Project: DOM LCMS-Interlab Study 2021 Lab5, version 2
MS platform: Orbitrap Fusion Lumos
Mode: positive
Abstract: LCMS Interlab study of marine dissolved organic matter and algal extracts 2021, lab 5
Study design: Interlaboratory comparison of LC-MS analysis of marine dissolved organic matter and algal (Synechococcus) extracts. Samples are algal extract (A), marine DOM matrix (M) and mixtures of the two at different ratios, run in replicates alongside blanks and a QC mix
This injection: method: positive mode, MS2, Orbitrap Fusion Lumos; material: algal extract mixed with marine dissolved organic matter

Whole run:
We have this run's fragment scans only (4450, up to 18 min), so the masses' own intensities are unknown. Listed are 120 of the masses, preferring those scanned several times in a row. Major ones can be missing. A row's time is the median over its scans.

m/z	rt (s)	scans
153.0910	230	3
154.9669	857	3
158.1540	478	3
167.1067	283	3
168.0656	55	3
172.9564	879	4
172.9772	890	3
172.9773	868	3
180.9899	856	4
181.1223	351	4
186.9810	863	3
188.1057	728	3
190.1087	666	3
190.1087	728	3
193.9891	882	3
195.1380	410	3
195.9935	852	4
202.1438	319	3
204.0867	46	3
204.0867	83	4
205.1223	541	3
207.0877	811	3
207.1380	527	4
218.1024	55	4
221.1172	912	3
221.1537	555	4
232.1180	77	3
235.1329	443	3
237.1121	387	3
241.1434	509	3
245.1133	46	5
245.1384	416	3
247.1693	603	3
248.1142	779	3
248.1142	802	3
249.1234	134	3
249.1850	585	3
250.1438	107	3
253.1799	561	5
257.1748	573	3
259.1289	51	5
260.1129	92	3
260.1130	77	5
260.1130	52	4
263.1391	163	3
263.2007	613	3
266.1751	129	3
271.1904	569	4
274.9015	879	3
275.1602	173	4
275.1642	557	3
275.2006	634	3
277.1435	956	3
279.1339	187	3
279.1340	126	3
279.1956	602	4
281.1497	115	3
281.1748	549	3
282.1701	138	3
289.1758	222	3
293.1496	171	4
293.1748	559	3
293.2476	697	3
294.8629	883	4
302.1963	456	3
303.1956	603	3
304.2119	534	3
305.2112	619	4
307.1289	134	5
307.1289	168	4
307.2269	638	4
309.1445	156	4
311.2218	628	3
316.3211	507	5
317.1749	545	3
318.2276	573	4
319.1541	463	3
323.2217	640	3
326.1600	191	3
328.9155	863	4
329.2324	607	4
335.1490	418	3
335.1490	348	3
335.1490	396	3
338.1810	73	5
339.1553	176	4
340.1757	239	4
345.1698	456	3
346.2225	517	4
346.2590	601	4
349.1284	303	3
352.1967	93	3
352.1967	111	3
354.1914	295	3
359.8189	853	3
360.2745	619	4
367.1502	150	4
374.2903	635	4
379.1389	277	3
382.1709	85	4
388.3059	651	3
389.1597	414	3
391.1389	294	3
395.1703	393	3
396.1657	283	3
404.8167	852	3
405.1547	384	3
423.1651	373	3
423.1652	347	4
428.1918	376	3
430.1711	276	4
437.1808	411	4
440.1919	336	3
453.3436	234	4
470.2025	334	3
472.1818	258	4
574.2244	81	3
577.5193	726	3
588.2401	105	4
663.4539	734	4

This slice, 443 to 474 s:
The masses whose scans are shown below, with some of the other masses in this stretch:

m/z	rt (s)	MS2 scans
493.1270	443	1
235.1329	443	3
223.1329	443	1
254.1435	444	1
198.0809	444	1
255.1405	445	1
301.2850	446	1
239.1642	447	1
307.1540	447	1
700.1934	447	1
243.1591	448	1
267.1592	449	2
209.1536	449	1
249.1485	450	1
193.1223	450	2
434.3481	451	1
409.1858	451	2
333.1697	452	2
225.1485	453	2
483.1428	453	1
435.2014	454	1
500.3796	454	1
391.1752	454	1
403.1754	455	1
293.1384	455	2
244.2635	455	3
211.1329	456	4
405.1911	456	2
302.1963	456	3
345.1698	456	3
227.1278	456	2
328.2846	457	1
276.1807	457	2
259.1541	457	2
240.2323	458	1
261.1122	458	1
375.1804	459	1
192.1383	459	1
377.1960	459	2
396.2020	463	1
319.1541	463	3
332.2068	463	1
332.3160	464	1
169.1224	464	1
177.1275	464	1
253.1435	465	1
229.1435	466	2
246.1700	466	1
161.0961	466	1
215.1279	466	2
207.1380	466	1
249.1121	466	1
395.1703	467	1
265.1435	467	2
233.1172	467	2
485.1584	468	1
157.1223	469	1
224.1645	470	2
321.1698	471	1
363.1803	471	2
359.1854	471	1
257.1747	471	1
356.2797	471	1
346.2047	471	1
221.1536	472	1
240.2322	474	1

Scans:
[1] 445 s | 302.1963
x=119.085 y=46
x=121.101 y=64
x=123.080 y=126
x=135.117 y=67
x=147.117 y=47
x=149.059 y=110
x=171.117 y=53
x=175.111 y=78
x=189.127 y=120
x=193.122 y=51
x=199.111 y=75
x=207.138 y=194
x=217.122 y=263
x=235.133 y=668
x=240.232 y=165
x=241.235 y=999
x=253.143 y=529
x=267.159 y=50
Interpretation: Likely formula C15H24O5 ([M+NH4]+, ion C15H28NO5+).
Fragment ions:
  m/z 119.085 C9H11+
  m/z 121.101 C9H13+
  m/z 123.080 C8H11O+
  m/z 135.117 C10H15+
  m/z 147.117 C11H15+
  m/z 149.059 C9H9O2+
  m/z 171.117 C13H15+
  m/z 175.111 C12H15O+
  m/z 189.127 C13H17O+
  m/z 193.122 C12H17O2+
  m/z 199.111 C14H15O+
  m/z 207.138 C13H19O2+
  m/z 217.122 C14H17O2+
  m/z 235.133 C14H19O3+
  m/z 253.143 C14H21O4+
  m/z 267.159 C15H23O4+ (loss of H2O + NH3)

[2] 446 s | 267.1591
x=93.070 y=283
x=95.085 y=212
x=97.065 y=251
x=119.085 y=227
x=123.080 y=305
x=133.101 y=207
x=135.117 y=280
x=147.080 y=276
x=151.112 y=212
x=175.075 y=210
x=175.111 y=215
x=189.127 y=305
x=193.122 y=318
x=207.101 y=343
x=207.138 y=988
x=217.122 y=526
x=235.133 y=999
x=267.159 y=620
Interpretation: Composition C15H23O4+; not identified further.
Fragment ions:
  m/z 93.070 C7H9+
  m/z 95.085 C7H11+
  m/z 97.065 C6H9O+
  m/z 119.085 C9H11+
  m/z 123.080 C8H11O+
  m/z 133.101 C10H13+
  m/z 135.117 C10H15+
  m/z 147.080 C10H11O+
  m/z 151.112 C10H15O+
  m/z 175.111 C12H15O+ (loss of C3H8O3)
  m/z 189.127 C13H17O+ (loss of C2H6O3)
  m/z 193.122 C12H17O2+ (loss of C3H6O2)
  m/z 207.101 C12H15O3+ (loss of C3H8O)
  m/z 207.138 C13H19O2+ (loss of C2H4O2)
  m/z 217.122 C14H17O2+
  m/z 235.133 C14H19O3+ (loss of CH4O)
  m/z 267.159 C15H23O4+ (precursor)

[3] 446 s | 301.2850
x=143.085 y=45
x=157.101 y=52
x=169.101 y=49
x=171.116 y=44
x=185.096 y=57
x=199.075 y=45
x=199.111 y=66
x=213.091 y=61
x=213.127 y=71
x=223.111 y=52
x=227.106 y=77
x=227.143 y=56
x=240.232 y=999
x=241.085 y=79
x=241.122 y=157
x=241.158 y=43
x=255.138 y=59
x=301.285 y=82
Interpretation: Tentative composition C17H37N2O2+. The call may need more than this one scan.
Chance of each structure for C17H36N2O2 [M+H]+:
  lauramidopropyl dimethylamine oxide, CCCCCCCCCCCC(=O)NCCC[N+](C)(C)[O-], p=17%
  something else, p=83%
Fragment ions:
  m/z 240.232 C15H30NO+ (loss of C2H7NO)
  m/z 301.285 C17H37N2O2+ (precursor)

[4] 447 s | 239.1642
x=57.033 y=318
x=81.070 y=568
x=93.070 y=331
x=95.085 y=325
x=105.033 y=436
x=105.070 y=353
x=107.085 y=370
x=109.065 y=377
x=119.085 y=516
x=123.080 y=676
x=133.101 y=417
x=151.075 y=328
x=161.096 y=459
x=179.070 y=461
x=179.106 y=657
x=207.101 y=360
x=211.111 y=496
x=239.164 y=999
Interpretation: Composition C14H23O3+; not identified further.
Fragment ions:
  m/z 57.033 C3H5O+
  m/z 81.070 C6H9+
  m/z 93.070 C7H9+
  m/z 95.085 C7H11+
  m/z 105.033 C7H5O+
  m/z 105.070 C8H9+
  m/z 107.085 C8H11+
  m/z 109.065 C7H9O+
  m/z 119.085 C9H11+
  m/z 123.080 C8H11O+
  m/z 133.101 C10H13+
  m/z 151.075 C9H11O2+ (loss of C5H12O)
  m/z 161.096 C11H13O+
  m/z 179.106 C11H15O2+ (loss of C3H8O)
  m/z 239.164 C14H23O3+ (precursor)

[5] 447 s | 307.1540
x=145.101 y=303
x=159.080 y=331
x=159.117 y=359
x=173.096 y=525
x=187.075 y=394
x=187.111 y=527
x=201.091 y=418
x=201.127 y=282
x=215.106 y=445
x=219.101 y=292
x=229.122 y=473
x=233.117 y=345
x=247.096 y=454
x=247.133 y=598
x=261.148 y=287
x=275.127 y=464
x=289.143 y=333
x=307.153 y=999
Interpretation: Composition C17H23O5+; not identified further.
Fragment ions:
  m/z 145.101 C11H13+
  m/z 159.080 C11H11O+
  m/z 159.117 C12H15+
  m/z 173.096 C12H13O+
  m/z 187.075 C12H11O2+
  m/z 187.111 C13H15O+
  m/z 201.091 C13H13O2+
  m/z 201.127 C14H17O+
  m/z 215.106 C14H15O2+ (loss of C3H8O3)
  m/z 219.101 C13H15O3+ (loss of C4H8O2)
  m/z 229.122 C15H17O2+ (loss of C2H6O3)
  m/z 233.117 C14H17O3+ (loss of C3H6O2)
  m/z 247.096 C14H15O4+ (loss of C3H8O)
  m/z 247.133 C15H19O3+ (loss of C2H4O2)
  m/z 261.148 C16H21O3+ (loss of CH2O2)
  m/z 275.127 C16H19O4+ (loss of CH4O)
  m/z 289.143 C17H21O4+ (loss of H2O)
  m/z 307.153 C17H23O5+ (precursor)

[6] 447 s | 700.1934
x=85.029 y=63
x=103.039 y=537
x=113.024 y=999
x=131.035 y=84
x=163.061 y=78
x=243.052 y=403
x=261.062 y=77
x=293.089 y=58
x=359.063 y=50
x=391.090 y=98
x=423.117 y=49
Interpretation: Tentative composition C26H38NO21+.
Fragment ions:
  m/z 85.029 C4H5O2+
  m/z 103.039 C4H7O3+
  m/z 113.024 C5H5O3+
  m/z 243.052 C13H9NO4+•

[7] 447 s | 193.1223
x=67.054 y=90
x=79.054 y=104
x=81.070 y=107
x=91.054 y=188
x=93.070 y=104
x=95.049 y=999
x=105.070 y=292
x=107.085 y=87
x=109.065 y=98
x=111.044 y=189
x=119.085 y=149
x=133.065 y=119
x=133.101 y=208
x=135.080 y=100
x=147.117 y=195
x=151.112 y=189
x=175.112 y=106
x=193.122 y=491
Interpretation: Composition C12H17O2+; not identified further.
Fragment ions:
  m/z 67.054 C5H7+
  m/z 79.054 C6H7+
  m/z 81.070 C6H9+
  m/z 91.054 C7H7+
  m/z 93.070 C7H9+
  m/z 95.049 C6H7O+ (loss of C6H10O)
  m/z 105.070 C8H9+ (loss of C4H8O2)
  m/z 107.085 C8H11+ (loss of C4H6O2)
  m/z 109.065 C7H9O+ (loss of C5H8O)
  m/z 111.044 C6H7O2+ (loss of C6H10)
  m/z 119.085 C9H11+ (loss of C3H6O2)
  m/z 133.065 C9H9O+ (loss of C3H8O)
  m/z 133.101 C10H13+ (loss of C2H4O2)
  m/z 135.080 C9H11O+ (loss of C3H6O)
  m/z 147.117 C11H15+ (loss of CH2O2)
  m/z 151.112 C10H15O+ (loss of C2H2O)
  m/z 175.112 C12H15O+ (loss of H2O)
  m/z 193.122 C12H17O2+ (precursor)

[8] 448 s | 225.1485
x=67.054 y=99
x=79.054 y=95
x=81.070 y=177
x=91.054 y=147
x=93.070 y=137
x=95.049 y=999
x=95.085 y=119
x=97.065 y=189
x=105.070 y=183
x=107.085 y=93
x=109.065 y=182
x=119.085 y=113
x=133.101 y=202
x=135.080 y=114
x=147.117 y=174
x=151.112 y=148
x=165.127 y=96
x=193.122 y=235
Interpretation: Likely formula C13H20O3 ([M+H]+, ion C13H21O3+).
Fragment ions:
  m/z 67.054 C5H7+
  m/z 79.054 C6H7+
  m/z 81.070 C6H9+
  m/z 91.054 C7H7+
  m/z 93.070 C7H9+
  m/z 95.049 C6H7O+
  m/z 95.085 C7H11+
  m/z 97.065 C6H9O+
  m/z 105.070 C8H9+
  m/z 107.085 C8H11+
  m/z 109.065 C7H9O+
  m/z 119.085 C9H11+
  m/z 133.101 C10H13+ (loss of C3H8O3)
  m/z 135.080 C9H11O+ (loss of C4H10O2)
  m/z 147.117 C11H15+ (loss of C2H6O3)
  m/z 151.112 C10H15O+ (loss of C3H6O2)
  m/z 165.127 C11H17O+ (loss of C2H4O2)
  m/z 193.122 C12H17O2+ (loss of CH4O)

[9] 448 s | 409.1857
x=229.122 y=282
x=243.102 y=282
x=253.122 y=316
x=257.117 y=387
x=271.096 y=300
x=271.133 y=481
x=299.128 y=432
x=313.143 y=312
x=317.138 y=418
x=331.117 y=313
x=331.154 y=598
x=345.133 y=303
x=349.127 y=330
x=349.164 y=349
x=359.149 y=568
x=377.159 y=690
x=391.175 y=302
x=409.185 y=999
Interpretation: Likely formula C21H28O8 ([M+H]+, ion C21H29O8+).
Fragment ions:
  m/z 229.122 C15H17O2+
  m/z 243.102 C15H15O3+
  m/z 257.117 C16H17O3+
  m/z 271.133 C17H19O3+
  m/z 299.128 C18H19O4+
  m/z 313.143 C19H21O4+
  m/z 317.138 C18H21O5+ (loss of C3H8O3)
  m/z 331.117 C18H19O6+
  m/z 331.154 C19H23O5+ (loss of C2H6O3)
  m/z 345.133 C19H21O6+
  m/z 349.127 C18H21O7+ (loss of C3H8O)
  m/z 349.164 C19H25O6+ (loss of C2H4O2)
  m/z 359.149 C20H23O6+
  m/z 377.159 C20H25O7+ (loss of CH4O)
  m/z 391.175 C21H27O7+ (loss of H2O)
  m/z 409.185 C21H29O8+ (precursor)

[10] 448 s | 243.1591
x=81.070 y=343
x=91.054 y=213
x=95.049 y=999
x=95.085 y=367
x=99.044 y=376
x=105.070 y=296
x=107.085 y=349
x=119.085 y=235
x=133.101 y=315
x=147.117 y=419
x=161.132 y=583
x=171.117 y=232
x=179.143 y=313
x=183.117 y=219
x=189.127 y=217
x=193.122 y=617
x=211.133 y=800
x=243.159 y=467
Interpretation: Likely formula C13H22O4 ([M+H]+, ion C13H23O4+).
Fragment ions:
  m/z 81.070 C6H9+
  m/z 91.054 C7H7+
  m/z 95.049 C6H7O+
  m/z 95.085 C7H11+
  m/z 99.044 C5H7O2+
  m/z 105.070 C8H9+
  m/z 107.085 C8H11+
  m/z 119.085 C9H11+
  m/z 133.101 C10H13+
  m/z 147.117 C11H15+
  m/z 161.132 C12H17+
  m/z 171.117 C13H15+
  m/z 179.143 C12H19O+ (loss of CH2O2 + H2O)
  m/z 189.127 C13H17O+ (loss of 3 H2O)
  m/z 193.122 C12H17O2+
  m/z 211.133 C12H19O3+ (loss of CH4O)
  m/z 243.159 C13H23O4+ (precursor)

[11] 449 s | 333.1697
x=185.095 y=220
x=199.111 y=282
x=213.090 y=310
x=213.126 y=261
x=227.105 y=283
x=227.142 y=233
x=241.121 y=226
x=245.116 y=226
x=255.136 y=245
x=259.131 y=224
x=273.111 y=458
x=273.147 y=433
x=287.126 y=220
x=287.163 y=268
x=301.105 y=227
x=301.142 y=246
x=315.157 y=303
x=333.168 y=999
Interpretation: Composition C19H25O5+; not identified further.
Fragment ions:
  m/z 185.095 C13H13O+
  m/z 199.111 C14H15O+
  m/z 213.090 C14H13O2+
  m/z 213.126 C15H17O+
  m/z 227.105 C15H15O2+
  m/z 227.142 C16H19O+
  m/z 241.121 C16H17O2+ (loss of C3H8O3)
  m/z 245.116 C15H17O3+ (loss of C4H8O2)
  m/z 255.136 C17H19O2+ (loss of C2H6O3)
  m/z 259.131 C16H19O3+ (loss of C3H6O2)
  m/z 273.111 C16H17O4+ (loss of C3H8O)
  m/z 273.147 C17H21O3+ (loss of C2H4O2)
  m/z 287.126 C17H19O4+ (loss of C2H6O)
  m/z 287.163 C18H23O3+ (loss of CH2O2)
  m/z 333.168 C19H25O5+ (precursor)

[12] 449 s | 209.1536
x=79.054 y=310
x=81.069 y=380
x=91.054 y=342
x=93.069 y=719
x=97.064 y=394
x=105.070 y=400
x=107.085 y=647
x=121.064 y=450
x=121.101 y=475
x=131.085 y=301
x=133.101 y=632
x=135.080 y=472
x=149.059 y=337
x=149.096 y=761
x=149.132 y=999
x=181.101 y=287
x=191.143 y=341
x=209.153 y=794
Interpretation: Composition C13H21O2+; not identified further.
Fragment ions:
  m/z 79.054 C6H7+
  m/z 81.069 C6H9+
  m/z 91.054 C7H7+
  m/z 93.069 C7H9+
  m/z 97.064 C6H9O+
  m/z 105.070 C8H9+
  m/z 107.085 C8H11+
  m/z 121.064 C8H9O+ (loss of C5H12O)
  m/z 121.101 C9H13+ (loss of C4H8O2)
  m/z 131.085 C10H11+
  m/z 133.101 C10H13+ (loss of C3H8O2)
  m/z 135.080 C9H11O+ (loss of C4H10O)
  m/z 149.096 C10H13O+ (loss of C3H8O)
  m/z 149.132 C11H17+ (loss of C2H4O2)
  m/z 191.143 C13H19O+ (loss of H2O)
  m/z 209.153 C13H21O2+ (precursor)

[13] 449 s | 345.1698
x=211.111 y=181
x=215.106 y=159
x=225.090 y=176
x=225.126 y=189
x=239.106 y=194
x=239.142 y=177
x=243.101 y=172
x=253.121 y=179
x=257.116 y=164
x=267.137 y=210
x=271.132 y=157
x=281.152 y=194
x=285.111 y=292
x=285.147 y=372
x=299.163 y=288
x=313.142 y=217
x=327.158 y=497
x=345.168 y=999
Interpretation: Composition C20H25O5+; not identified further.
Fragment ions:
  m/z 211.111 C15H15O+
  m/z 215.106 C14H15O2+
  m/z 225.090 C15H13O2+
  m/z 225.126 C16H17O+
  m/z 239.106 C16H15O2+
  m/z 239.142 C17H19O+
  m/z 243.101 C15H15O3+
  m/z 253.121 C17H17O2+ (loss of C3H8O3)
  m/z 257.116 C16H17O3+ (loss of C4H8O2)
  m/z 267.137 C18H19O2+ (loss of C2H6O3)
  m/z 271.132 C17H19O3+ (loss of C3H6O2)
  m/z 281.152 C19H21O2+ (loss of CH2O2 + H2O)
  m/z 285.111 C17H17O4+ (loss of C3H8O)
  m/z 285.147 C18H21O3+ (loss of C2H4O2)
  m/z 299.163 C19H23O3+ (loss of CH2O2)
  m/z 313.142 C19H21O4+ (loss of CH4O)
  m/z 327.158 C20H23O4+ (loss of H2O)
  m/z 345.168 C20H25O5+ (precursor)

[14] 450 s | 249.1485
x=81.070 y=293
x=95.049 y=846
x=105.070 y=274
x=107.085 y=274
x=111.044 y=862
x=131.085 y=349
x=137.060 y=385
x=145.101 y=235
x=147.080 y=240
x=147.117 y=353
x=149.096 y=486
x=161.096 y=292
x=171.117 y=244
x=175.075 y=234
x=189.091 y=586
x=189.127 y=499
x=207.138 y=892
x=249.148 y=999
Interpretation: Composition C15H21O3+; not identified further.
Fragment ions:
  m/z 81.070 C6H9+
  m/z 95.049 C6H7O+
  m/z 105.070 C8H9+
  m/z 107.085 C8H11+
  m/z 111.044 C6H7O2+
  m/z 131.085 C10H11+
  m/z 137.060 C8H9O2+
  m/z 145.101 C11H13+
  m/z 147.080 C10H11O+
  m/z 147.117 C11H15+
  m/z 149.096 C10H13O+
  m/z 161.096 C11H13O+ (loss of C4H8O2)
  m/z 171.117 C13H15+ (loss of C2H6O3)
  m/z 175.075 C11H11O2+ (loss of C4H10O)
  m/z 189.091 C12H13O2+ (loss of C3H8O)
  m/z 189.127 C13H17O+ (loss of C2H4O2)
  m/z 207.138 C13H19O2+ (loss of C2H2O)
  m/z 249.148 C15H21O3+ (precursor)

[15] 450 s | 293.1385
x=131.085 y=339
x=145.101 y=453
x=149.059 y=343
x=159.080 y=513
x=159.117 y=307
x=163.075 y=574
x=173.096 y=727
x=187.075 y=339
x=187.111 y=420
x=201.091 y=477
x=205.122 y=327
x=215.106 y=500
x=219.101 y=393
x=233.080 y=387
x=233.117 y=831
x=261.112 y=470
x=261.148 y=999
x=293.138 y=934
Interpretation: Composition C16H21O5+; not identified further.
Fragment ions:
  m/z 131.085 C10H11+
  m/z 145.101 C11H13+
  m/z 149.059 C9H9O2+
  m/z 159.080 C11H11O+
  m/z 159.117 C12H15+
  m/z 163.075 C10H11O2+
  m/z 173.096 C12H13O+
  m/z 187.075 C12H11O2+
  m/z 187.111 C13H15O+
  m/z 201.091 C13H13O2+ (loss of C3H8O3)
  m/z 205.122 C13H17O2+ (loss of C3H4O3)
  m/z 215.106 C14H15O2+ (loss of C2H6O3)
  m/z 219.101 C13H15O3+ (loss of C3H6O2)
  m/z 233.080 C13H13O4+ (loss of C3H8O)
  m/z 233.117 C14H17O3+ (loss of C2H4O2)
  m/z 261.112 C15H17O4+ (loss of CH4O)
  m/z 293.138 C16H21O5+ (precursor)

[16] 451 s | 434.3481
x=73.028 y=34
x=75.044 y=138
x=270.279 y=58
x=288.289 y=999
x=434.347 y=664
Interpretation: Composition C23H48NO6+; not identified further.
Fragment ions:
  m/z 75.044 C3H7O2+
  m/z 270.279 C17H36NO+
  m/z 288.289 C17H38NO2+
  m/z 434.347 C23H48NO6+ (precursor)

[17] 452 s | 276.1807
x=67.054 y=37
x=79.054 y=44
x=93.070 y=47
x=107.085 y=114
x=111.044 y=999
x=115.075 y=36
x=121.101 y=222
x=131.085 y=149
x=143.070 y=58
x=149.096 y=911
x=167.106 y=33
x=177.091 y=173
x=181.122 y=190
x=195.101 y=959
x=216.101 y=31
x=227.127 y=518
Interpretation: Composition C13H26NO5+; not identified further. Class: Fatty Acyls.
Fragment ions:
  m/z 79.054 C6H7+
  m/z 93.070 C7H9+
  m/z 107.085 C8H11+
  m/z 111.044 C6H7O2+
  m/z 121.101 C9H13+
  m/z 131.085 C10H11+
  m/z 143.070 C7H11O3+
  m/z 149.096 C10H13O+
  m/z 177.091 C11H13O2+
  m/z 181.122 C11H17O2+
  m/z 195.101 C11H15O3+
  m/z 227.127 C12H19O4+

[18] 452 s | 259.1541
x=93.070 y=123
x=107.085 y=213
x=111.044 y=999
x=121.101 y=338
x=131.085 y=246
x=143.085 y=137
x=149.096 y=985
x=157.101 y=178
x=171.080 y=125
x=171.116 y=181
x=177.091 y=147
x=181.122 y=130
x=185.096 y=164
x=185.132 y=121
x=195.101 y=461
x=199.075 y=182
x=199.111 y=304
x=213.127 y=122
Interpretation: Likely formula C13H22O5 ([M+H]+, ion C13H23O5+).
Chance of each structure for C13H22O5 [M+H]+:
  dimethyl 6-oxoundecanedioate, COC(=O)CCCCC(=O)CCCCC(=O)OC, p=13%
  something else, p=87%
Fragment ions:
  m/z 93.070 C7H9+
  m/z 107.085 C8H11+
  m/z 111.044 C6H7O2+
  m/z 121.101 C9H13+
  m/z 131.085 C10H11+
  m/z 143.085 C11H11+
  m/z 149.096 C10H13O+
  m/z 157.101 C12H13+
  m/z 171.080 C12H11O+
  m/z 177.091 C11H13O2+
  m/z 181.122 C11H17O2+ (loss of C2H6O3)
  m/z 195.101 C11H15O3+

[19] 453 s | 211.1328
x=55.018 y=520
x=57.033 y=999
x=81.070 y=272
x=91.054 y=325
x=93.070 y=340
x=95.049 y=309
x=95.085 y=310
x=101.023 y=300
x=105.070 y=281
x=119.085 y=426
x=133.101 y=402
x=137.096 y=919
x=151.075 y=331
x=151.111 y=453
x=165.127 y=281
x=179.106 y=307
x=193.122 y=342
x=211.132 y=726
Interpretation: Composition C12H19O3+; not identified further.
Fragment ions:
  m/z 55.018 C3H3O+
  m/z 57.033 C3H5O+
  m/z 81.070 C6H9+
  m/z 91.054 C7H7+
  m/z 93.070 C7H9+
  m/z 95.049 C6H7O+
  m/z 95.085 C7H11+
  m/z 101.023 C4H5O3+
  m/z 105.070 C8H9+
  m/z 119.085 C9H11+ (loss of C3H8O3)
  m/z 133.101 C10H13+ (loss of C2H6O3)
  m/z 137.096 C9H13O+ (loss of C3H6O2)
  m/z 151.075 C9H11O2+ (loss of C3H8O)
  m/z 151.111 C10H15O+ (loss of C2H4O2)
  m/z 165.127 C11H17O+ (loss of CH2O2)
  m/z 179.106 C11H15O2+ (loss of CH4O)
  m/z 193.122 C12H17O2+ (loss of H2O)
  m/z 211.132 C12H19O3+ (precursor)

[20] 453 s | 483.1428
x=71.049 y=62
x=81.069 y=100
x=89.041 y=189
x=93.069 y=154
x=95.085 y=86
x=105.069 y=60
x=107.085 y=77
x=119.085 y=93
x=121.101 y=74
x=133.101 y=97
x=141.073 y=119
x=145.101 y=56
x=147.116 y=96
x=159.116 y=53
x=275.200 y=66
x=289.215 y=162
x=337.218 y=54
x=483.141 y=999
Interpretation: By mass alone: 159.116 C12H15+, 147.116 C11H15+, 145.101 C11H13+, 133.101 C10H13+, 121.101 C9H13+, 119.085 C9H11+, 107.085 C8H11+, 105.069 C8H9+, 95.085 C7H11+, 93.069 C7H9+, 81.069 C6H9+, 71.049 C4H7O+.

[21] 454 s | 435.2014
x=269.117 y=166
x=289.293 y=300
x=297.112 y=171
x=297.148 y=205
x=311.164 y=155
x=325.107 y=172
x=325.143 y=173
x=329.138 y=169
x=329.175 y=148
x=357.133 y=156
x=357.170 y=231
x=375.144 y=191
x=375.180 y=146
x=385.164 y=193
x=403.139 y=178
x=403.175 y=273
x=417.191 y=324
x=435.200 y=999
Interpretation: Likely formula C23H30O8 ([M+H]+, ion C23H31O8+).
Fragment ions:
  m/z 269.117 C17H17O3+
  m/z 297.148 C19H21O3+
  m/z 311.164 C20H23O3+
  m/z 325.143 C20H21O4+
  m/z 329.138 C19H21O5+
  m/z 329.175 C20H25O4+
  m/z 357.133 C20H21O6+
  m/z 357.170 C21H25O5+ (loss of C2H6O3)
  m/z 375.144 C20H23O7+ (loss of C3H8O)
  m/z 375.180 C21H27O6+ (loss of C2H4O2)
  m/z 385.164 C22H25O6+
  m/z 403.175 C22H27O7+ (loss of CH4O)
  m/z 417.191 C23H29O7+ (loss of H2O)
  m/z 435.200 C23H31O8+ (precursor)

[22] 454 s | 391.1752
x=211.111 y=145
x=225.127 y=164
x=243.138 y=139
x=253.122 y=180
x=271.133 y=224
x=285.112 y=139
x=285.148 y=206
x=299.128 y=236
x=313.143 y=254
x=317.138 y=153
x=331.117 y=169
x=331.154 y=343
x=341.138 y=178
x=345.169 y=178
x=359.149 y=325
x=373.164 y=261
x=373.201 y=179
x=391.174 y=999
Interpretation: Composition C21H27O7+; not identified further.
Fragment ions:
  m/z 211.111 C15H15O+
  m/z 225.127 C16H17O+
  m/z 243.138 C16H19O2+
  m/z 253.122 C17H17O2+
  m/z 271.133 C17H19O3+
  m/z 285.112 C17H17O4+
  m/z 285.148 C18H21O3+
  m/z 299.128 C18H19O4+ (loss of C3H8O3)
  m/z 313.143 C19H21O4+ (loss of C2H6O3)
  m/z 317.138 C18H21O5+ (loss of C3H6O2)
  m/z 331.117 C18H19O6+ (loss of C3H8O)
  m/z 331.154 C19H23O5+ (loss of C2H4O2)
  m/z 341.138 C20H21O5+
  m/z 345.169 C20H25O5+ (loss of CH2O2)
  m/z 359.149 C20H23O6+ (loss of CH4O)
  m/z 373.164 C21H25O6+ (loss of H2O)
  m/z 391.174 C21H27O7+ (precursor)

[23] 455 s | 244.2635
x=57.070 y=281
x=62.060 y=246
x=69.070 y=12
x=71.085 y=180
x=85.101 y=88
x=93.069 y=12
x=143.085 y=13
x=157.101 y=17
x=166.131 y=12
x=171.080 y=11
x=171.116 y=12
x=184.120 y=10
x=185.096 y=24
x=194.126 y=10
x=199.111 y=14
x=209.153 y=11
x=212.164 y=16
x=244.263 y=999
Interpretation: Likely formula C15H33NO ([M+H]+, ion C15H34NO+).
Fragment ions:
  m/z 57.070 C4H9+
  m/z 62.060 C2H8NO+
  m/z 69.070 C5H9+
  m/z 71.085 C5H11+
  m/z 85.101 C6H13+
  m/z 244.263 C15H34NO+ (precursor)

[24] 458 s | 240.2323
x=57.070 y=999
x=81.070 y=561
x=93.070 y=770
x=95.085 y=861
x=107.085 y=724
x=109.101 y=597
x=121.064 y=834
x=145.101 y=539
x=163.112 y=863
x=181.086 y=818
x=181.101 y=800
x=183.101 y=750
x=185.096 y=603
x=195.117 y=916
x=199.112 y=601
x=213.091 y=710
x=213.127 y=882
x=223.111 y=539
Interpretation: Likely formula C15H26O ([M+NH4]+, ion C15H30NO+). Some main peaks are unassigned, so the spectrum may be mixed.

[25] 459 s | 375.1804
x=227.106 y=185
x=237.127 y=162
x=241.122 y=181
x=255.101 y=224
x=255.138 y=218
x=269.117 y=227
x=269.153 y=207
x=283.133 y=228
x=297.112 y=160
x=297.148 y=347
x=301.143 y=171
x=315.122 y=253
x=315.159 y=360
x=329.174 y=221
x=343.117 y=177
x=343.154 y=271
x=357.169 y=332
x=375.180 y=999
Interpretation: Composition C21H27O6+; not identified further.
Fragment ions:
  m/z 227.106 C15H15O2+
  m/z 237.127 C17H17O+
  m/z 241.122 C16H17O2+
  m/z 255.101 C16H15O3+
  m/z 255.138 C17H19O2+
  m/z 269.117 C17H17O3+
  m/z 269.153 C18H21O2+
  m/z 283.133 C18H19O3+ (loss of C3H8O3)
  m/z 297.112 C18H17O4+
  m/z 297.148 C19H21O3+ (loss of C2H6O3)
  m/z 301.143 C18H21O4+ (loss of C3H6O2)
  m/z 315.122 C18H19O5+ (loss of C3H8O)
  m/z 315.159 C19H23O4+ (loss of C2H4O2)
  m/z 329.174 C20H25O4+ (loss of CH2O2)
  m/z 343.154 C20H23O5+ (loss of CH4O)
  m/z 357.169 C21H25O5+ (loss of H2O)
  m/z 375.180 C21H27O6+ (precursor)

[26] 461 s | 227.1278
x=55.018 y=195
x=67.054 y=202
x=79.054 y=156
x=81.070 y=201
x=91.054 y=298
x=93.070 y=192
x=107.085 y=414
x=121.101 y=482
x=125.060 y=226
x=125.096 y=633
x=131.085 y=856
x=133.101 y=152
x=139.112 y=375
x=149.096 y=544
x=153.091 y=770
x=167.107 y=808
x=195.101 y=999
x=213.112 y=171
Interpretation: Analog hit: Methyl jasmonate | CCC=CCC1C(=O)CCC1CC(=O)OC | [M+H]+ | delta +1.9793 | +O -CH2. Ion C12H19O4+, neutral C12H18O4. The link is tentative.
Fragment ions:
  m/z 67.054 C5H7+
  m/z 79.054 C6H7+
  m/z 81.070 C6H9+
  m/z 91.054 C7H7+
  m/z 93.070 C7H9+
  m/z 107.085 C8H11+
  m/z 121.101 C9H13+
  m/z 125.060 C7H9O2+
  m/z 125.096 C8H13O+
  m/z 131.085 C10H11+
  m/z 133.101 C10H13+ (loss of C2H6O4)
  m/z 149.096 C10H13O+ (loss of C2H6O3)
  m/z 153.091 C9H13O2+ (loss of C3H6O2)
  m/z 167.107 C10H15O2+ (loss of C2H4O2)
  m/z 195.101 C11H15O3+ (loss of CH4O)

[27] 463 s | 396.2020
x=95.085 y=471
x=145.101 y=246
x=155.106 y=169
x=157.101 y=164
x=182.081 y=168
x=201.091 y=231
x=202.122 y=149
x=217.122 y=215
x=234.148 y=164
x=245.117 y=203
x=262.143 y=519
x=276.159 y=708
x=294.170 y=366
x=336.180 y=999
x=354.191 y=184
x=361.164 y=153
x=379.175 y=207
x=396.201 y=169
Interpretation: Composition C20H30NO7+; not identified further.
Fragment ions:
  m/z 95.085 C7H11+
  m/z 145.101 C11H13+
  m/z 155.106 C9H15O2+
  m/z 157.101 C12H13+
  m/z 182.081 C9H12NO3+
  m/z 201.091 C13H13O2+
  m/z 202.122 C13H16NO+
  m/z 217.122 C14H17O2+
  m/z 234.148 C14H20NO2+
  m/z 245.117 C15H17O3+
  m/z 262.143 C15H20NO3+
  m/z 276.159 C16H22NO3+
  m/z 294.170 C16H24NO4+
  m/z 336.180 C18H26NO5+ (loss of C2H4O2)
  m/z 354.191 C18H28NO6+ (loss of C2H2O)
  m/z 361.164 C20H25O6+ (loss of H2O + NH3)
  m/z 379.175 C20H27O7+ (loss of NH3)
  m/z 396.201 C20H30NO7+ (precursor)

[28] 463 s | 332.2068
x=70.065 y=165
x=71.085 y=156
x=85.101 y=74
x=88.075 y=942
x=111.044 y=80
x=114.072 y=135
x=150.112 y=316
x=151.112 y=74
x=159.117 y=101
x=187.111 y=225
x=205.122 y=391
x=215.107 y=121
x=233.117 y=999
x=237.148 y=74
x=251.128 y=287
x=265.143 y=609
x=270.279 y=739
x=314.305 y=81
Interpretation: Composition C16H30NO6+; not identified further.
Fragment ions:
  m/z 71.085 C5H11+
  m/z 85.101 C6H13+
  m/z 111.044 C6H7O2+
  m/z 150.112 C6H16NO3+
  m/z 151.112 C10H15O+
  m/z 159.117 C12H15+
  m/z 187.111 C13H15O+
  m/z 205.122 C13H17O2+
  m/z 215.107 C14H15O2+
  m/z 233.117 C14H17O3+
  m/z 237.148 C14H21O3+
  m/z 251.128 C14H19O4+
  m/z 265.143 C15H21O4+

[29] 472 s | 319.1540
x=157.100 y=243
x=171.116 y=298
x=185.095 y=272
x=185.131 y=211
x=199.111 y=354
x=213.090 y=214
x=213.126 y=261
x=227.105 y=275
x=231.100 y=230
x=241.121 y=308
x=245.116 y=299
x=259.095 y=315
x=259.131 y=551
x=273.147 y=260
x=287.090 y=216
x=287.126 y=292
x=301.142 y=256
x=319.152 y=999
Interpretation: Composition C18H23O5+; not identified further.
Fragment ions:
  m/z 157.100 C12H13+
  m/z 171.116 C13H15+
  m/z 185.095 C13H13O+
  m/z 185.131 C14H17+
  m/z 199.111 C14H15O+
  m/z 213.090 C14H13O2+
  m/z 213.126 C15H17O+
  m/z 227.105 C15H15O2+ (loss of C3H8O3)
  m/z 231.100 C14H15O3+ (loss of C4H8O2)
  m/z 241.121 C16H17O2+ (loss of C2H6O3)
  m/z 245.116 C15H17O3+ (loss of C3H6O2)
  m/z 259.095 C15H15O4+ (loss of C3H8O)
  m/z 259.131 C16H19O3+ (loss of C2H4O2)
  m/z 273.147 C17H21O3+ (loss of CH2O2)
  m/z 287.126 C17H19O4+ (loss of CH4O)
  m/z 301.142 C18H21O4+ (loss of H2O)
  m/z 319.152 C18H23O5+ (precursor)

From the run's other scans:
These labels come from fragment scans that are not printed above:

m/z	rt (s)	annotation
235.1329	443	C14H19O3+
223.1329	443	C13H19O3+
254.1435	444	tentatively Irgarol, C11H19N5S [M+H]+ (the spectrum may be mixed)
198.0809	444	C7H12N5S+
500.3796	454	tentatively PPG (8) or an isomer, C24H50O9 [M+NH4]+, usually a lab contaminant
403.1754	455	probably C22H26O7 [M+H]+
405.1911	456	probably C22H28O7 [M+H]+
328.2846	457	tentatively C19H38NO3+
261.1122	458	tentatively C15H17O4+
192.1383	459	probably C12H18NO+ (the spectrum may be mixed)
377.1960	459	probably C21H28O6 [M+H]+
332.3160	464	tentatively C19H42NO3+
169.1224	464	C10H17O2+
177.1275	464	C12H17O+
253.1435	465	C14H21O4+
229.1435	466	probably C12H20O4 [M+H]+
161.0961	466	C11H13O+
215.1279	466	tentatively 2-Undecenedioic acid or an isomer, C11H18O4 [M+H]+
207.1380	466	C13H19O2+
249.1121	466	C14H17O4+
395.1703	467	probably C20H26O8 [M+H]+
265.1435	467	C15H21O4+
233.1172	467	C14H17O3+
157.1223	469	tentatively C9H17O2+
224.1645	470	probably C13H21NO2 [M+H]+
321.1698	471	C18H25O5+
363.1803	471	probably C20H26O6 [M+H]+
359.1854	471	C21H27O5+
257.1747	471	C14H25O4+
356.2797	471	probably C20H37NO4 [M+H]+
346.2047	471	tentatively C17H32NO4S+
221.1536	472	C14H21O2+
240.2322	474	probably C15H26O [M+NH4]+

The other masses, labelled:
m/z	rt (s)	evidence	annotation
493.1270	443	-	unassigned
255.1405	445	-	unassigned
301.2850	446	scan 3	tentatively C17H37N2O2+
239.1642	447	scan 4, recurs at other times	C14H23O3+ (perhaps background, or a peak's tail)
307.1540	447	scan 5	C17H23O5+
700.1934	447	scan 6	tentatively C26H38NO21+
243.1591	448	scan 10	probably C13H22O4 [M+H]+
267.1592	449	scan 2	C15H23O4+
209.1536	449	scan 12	C13H21O2+
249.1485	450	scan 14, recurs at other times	C15H21O3+ (perhaps background, or a peak's tail)
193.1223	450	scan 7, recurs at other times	C12H17O2+ (perhaps background, or a peak's tail)
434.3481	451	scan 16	C23H48NO6+
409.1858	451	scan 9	probably C21H28O8 [M+H]+
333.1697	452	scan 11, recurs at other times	C19H25O5+ (perhaps background, or a peak's tail)
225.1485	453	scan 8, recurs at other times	probably C13H20O3 [M+H]+ (perhaps background, or a peak's tail)
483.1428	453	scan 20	unassigned
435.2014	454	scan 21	probably C23H30O8 [M+H]+
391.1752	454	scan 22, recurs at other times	C21H27O7+ (perhaps background, or a peak's tail)
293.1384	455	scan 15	C16H21O5+
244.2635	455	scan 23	probably C15H33NO [M+H]+
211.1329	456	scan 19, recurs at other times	C12H19O3+ (perhaps background, or a peak's tail)
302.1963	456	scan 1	probably C15H24O5 [M+NH4]+
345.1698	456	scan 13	C20H25O5+
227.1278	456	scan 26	probably C12H18O4 [M+H]+
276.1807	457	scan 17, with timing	probably [M+NH4]+ of the molecule that gives 259.1541 (C13H22O5)
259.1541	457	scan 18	probably C13H22O5 [M+H]+
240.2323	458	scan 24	probably C15H26O [M+NH4]+ (the spectrum may be mixed)
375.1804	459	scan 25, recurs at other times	C21H27O6+ (perhaps background, or a peak's tail)
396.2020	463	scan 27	C20H30NO7+
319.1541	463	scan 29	C18H23O5+
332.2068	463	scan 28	C16H30NO6+
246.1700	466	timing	probably [M+NH4]+ of the molecule that gives 229.1435 (C12H20O4)
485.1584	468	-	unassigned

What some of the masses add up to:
- At 457 s, 2 masses probably come from one molecule, C13H22O5: 259.1541 [M+H]+ and 276.1807 [M+NH4]+.
- At 466 s, 2 masses probably come from one molecule, C12H20O4: 229.1435 [M+H]+ and 246.1700 [M+NH4]+.